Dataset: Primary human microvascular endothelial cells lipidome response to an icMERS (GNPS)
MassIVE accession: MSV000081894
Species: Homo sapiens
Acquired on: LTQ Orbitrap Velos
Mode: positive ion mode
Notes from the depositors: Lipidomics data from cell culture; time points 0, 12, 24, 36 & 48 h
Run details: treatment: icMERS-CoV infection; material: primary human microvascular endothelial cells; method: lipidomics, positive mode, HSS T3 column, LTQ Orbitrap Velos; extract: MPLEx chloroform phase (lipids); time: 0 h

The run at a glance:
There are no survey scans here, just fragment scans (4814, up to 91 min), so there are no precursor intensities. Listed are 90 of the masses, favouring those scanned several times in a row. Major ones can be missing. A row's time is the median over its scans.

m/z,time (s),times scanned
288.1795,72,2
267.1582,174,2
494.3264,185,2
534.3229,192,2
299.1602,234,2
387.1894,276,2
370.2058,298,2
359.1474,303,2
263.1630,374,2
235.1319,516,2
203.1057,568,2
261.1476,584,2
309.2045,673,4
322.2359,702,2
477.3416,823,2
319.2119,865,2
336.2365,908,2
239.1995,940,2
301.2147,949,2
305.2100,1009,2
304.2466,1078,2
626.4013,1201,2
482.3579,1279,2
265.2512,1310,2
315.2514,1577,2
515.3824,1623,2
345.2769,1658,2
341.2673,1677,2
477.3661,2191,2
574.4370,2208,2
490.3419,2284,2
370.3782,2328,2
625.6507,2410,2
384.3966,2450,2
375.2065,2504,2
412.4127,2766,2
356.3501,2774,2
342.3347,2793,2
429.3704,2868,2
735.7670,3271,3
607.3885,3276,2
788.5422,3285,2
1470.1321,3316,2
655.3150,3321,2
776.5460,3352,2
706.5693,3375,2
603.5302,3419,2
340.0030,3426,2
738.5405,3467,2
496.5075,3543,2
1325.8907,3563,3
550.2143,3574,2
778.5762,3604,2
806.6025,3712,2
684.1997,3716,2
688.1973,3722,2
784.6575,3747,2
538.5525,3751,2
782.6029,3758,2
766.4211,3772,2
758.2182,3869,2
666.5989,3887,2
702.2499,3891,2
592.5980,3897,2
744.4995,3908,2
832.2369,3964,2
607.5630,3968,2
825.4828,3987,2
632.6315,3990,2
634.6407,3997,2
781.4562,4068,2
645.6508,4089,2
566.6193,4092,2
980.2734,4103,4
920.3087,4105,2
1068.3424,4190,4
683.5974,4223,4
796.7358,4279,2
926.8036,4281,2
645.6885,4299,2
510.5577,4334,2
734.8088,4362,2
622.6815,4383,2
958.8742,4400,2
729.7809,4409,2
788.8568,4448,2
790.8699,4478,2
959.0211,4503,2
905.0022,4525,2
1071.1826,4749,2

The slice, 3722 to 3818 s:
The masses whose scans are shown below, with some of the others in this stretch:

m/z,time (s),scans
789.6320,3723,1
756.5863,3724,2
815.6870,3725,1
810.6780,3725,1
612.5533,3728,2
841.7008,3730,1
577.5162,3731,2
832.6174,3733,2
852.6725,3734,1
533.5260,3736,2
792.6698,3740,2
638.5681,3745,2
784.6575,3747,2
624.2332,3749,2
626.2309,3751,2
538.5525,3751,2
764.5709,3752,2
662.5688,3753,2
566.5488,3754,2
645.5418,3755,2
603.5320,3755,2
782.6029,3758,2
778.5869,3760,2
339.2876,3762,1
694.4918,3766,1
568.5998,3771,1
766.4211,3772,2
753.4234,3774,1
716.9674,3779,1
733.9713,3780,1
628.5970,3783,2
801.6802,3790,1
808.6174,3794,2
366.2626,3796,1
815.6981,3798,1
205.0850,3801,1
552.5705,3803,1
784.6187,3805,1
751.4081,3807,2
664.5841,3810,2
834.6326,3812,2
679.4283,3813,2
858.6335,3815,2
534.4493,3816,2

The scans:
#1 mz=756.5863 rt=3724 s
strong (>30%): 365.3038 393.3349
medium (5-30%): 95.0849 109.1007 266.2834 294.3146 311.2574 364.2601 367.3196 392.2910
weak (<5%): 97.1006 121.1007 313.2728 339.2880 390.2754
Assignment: Ion formula C43H83NO7P+; adduct and structure open. (p = 1.00). Class: Glycerophospholipids.
Fragment ions: 95.0849 C7H11+; 97.1006 C7H13+; 109.1007 C8H13+; 121.1007 C9H13+; 266.2834 C18H36N+; 294.3146 C20H40N+; 311.2574 C19H35O3+; 313.2728 C19H37O3+; 339.2880 C21H39O3+; 365.3038 C23H41O3+; 367.3196 C23H43O3+; 390.2754 C20H41NO4P+; 392.2910 C20H43NO4P+; 393.3349 C25H45O3+

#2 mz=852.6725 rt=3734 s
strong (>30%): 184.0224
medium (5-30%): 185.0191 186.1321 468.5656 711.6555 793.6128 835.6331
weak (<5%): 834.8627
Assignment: Best ion formula, uncertain: C50H93NO7P+. What was isolated is the M+2 isotope of that ion.

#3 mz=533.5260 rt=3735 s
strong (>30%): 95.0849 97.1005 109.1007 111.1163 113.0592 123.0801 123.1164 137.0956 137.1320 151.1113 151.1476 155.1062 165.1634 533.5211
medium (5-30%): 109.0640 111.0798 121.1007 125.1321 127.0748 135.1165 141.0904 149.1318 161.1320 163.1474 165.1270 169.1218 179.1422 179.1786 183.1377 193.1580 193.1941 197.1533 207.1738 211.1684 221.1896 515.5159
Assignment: Ion formula C36H69O2+; adduct and structure open. (p = 0.93).
Fragment ions: 95.0849 C7H11+; 97.1005 C7H13+; 109.0640 C7H9O+; 109.1007 C8H13+; 111.0798 C7H11O+; 111.1163 C8H15+; 113.0592 C6H9O2+; 121.1007 C9H13+; 123.0801 C8H11O+; 123.1164 C9H15+; 125.1321 C9H17+; 127.0748 C7H11O2+; 135.1165 C10H15+; 137.0956 C9H13O+; 137.1320 C10H17+; 141.0904 C8H13O2+; 149.1318 C11H17+; 151.1113 C10H15O+; 151.1476 C11H19+; 155.1062 C9H15O2+; 161.1320 C12H17+; 163.1474 C12H19+; 165.1270 C11H17O+; 165.1634 C12H21+; 169.1218 C10H17O2+; 179.1422 C12H19O+; 179.1786 C13H23+; 183.1377 C11H19O2+; 193.1580 C13H21O+; 193.1941 C14H25+; 197.1533 C12H21O2+; 207.1738 C14H23O+; 211.1684 C13H23O2+; 221.1896 C15H25O+; 515.5159 C36H67O+; 533.5211 precursor

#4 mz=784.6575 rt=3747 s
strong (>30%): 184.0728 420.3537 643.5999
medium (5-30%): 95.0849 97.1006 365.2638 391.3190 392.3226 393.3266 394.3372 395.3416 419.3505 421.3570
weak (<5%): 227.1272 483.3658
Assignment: Fragments with one fitting formula: 97.1006 C7H13+, 95.0849 C7H11+.

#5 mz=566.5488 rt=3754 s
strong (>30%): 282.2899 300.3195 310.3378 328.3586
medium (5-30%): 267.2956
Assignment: Ion formula C36H72NO3+; adduct and structure open. A better scan would help confirm this.

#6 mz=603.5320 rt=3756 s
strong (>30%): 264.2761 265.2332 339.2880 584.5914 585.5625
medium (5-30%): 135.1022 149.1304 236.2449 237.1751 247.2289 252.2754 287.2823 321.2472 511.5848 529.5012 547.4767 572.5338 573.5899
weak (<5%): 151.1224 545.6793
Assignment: Best ion formula, uncertain: C39H71O4+.

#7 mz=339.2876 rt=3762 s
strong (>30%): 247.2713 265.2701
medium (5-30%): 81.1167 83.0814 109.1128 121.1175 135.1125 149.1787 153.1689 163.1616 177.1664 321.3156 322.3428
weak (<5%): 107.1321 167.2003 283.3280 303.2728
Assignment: Ion formula C21H39O3+; adduct and structure open. A better scan would help confirm this.

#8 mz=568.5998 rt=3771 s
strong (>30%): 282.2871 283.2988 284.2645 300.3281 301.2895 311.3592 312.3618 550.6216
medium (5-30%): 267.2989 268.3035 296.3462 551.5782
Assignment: Best ion formula, uncertain: C37H78NO2+.

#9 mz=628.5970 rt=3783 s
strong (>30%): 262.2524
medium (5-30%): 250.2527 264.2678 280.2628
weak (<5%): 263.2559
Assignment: A weak lead: Cer 42:3;O2, C42H79NO3, [M+H-H2O]+. (p = 0.57).
Fragment ions: 250.2527 C17H32N+; 262.2524 C18H32N+; 264.2678 C18H34N+; 280.2628 C18H34NO+

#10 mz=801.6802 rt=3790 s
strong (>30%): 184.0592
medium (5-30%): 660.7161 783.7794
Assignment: Best ion formula, uncertain: C46H94N2O6P+.

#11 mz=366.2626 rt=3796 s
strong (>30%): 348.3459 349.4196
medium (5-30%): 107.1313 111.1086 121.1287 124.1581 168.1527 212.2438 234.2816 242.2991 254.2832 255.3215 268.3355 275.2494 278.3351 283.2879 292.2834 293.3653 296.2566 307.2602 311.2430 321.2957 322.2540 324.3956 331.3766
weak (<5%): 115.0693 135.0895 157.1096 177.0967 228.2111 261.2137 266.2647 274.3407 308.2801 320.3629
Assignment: Best ion formula, uncertain: C21H36NO4+. A better scan would help confirm this.

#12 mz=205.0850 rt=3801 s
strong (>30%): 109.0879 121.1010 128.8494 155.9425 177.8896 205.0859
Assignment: Best ion formula, uncertain: C12H13O3+.

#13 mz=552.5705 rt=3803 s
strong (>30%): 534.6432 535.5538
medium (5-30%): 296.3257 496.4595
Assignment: Best ion formula, uncertain: C36H74NO2+. A better scan would help confirm this.

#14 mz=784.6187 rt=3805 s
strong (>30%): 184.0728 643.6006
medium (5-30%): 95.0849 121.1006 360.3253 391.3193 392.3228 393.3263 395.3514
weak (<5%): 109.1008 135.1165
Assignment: Ion formula C45H87NO7P+; adduct and structure open. (p = 0.99).
Fragment ions: 95.0849 C7H11+; 109.1008 C8H13+; 121.1006 C9H13+; 135.1165 C10H15+; 184.0728 C5H15NO4P+; 360.3253 C24H42NO+; 391.3193 C25H43O3+; 395.3514 C25H47O3+; 643.6006 C43H79O3+

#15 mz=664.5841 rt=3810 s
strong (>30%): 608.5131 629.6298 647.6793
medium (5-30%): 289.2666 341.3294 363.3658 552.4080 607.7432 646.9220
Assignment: Best ion formula, uncertain: C41H78NO5+. Much of the strong signal is not assigned to this ion.

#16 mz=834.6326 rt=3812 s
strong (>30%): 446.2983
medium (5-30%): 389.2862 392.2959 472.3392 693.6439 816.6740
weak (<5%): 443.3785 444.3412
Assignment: Ion formula C49H89NO7P+; adduct and structure open. A better scan would help confirm this.

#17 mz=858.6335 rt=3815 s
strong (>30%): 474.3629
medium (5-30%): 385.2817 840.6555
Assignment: Ion formula C51H89NO7P+; adduct and structure open. (p = 0.96) Class: Glycerophospholipids. A better scan would help confirm this.

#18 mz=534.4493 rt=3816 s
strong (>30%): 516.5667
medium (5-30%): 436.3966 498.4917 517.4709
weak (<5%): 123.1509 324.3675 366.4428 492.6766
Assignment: Ion formula C33H60NO4+; adduct and structure open. A better scan would help confirm this.

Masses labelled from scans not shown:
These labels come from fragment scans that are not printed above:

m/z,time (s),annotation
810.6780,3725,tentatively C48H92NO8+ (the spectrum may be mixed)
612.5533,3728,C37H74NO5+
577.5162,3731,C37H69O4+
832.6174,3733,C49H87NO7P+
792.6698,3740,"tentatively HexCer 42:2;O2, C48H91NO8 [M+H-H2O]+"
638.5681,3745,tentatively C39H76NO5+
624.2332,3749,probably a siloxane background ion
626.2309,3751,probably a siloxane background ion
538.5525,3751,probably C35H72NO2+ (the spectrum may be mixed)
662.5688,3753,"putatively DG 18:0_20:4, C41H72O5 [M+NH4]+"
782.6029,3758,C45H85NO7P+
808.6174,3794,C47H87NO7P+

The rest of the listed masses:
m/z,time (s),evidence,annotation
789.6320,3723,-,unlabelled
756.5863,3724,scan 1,C43H83NO7P+
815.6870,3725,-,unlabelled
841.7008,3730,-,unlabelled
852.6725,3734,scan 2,perhaps an isotope peak of C50H93NO7P+
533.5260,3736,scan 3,C36H69O2+
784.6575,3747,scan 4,unlabelled
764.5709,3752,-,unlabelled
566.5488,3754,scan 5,probably C36H72NO3+
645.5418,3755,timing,probably [M+H]+ of the molecule that gives 662.5688 (putatively DG 18:0_20:4)
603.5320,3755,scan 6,tentatively C39H71O4+
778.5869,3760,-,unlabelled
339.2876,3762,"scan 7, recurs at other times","probably C21H39O3+ (perhaps background, or a peak's tail)"
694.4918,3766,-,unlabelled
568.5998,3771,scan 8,tentatively C37H78NO2+
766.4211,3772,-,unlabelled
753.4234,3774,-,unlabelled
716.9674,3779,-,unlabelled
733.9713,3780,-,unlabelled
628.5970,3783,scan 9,"tentatively Cer 42:3;O2, C42H79NO3 [M+H-H2O]+"
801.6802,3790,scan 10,tentatively C46H94N2O6P+
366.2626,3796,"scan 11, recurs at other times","tentatively C21H36NO4+ (perhaps background, or a peak's tail)"
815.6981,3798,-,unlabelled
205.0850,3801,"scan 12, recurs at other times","tentatively C12H13O3+ (perhaps background, or a peak's tail)"
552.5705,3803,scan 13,tentatively C36H74NO2+
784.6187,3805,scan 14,C45H87NO7P+
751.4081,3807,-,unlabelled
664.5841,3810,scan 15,tentatively C41H78NO5+ (the spectrum may be mixed)
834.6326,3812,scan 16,probably C49H89NO7P+
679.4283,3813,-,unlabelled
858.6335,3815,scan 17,probably C51H89NO7P+
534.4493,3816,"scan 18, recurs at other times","probably C33H60NO4+ (perhaps background, or a peak's tail)"

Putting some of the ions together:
- At 3753 s, 2 masses probably come from one molecule, putatively DG 18:0_20:4 (C41H72O5): 662.5688 [M+NH4]+ and 645.5418 [M+H]+.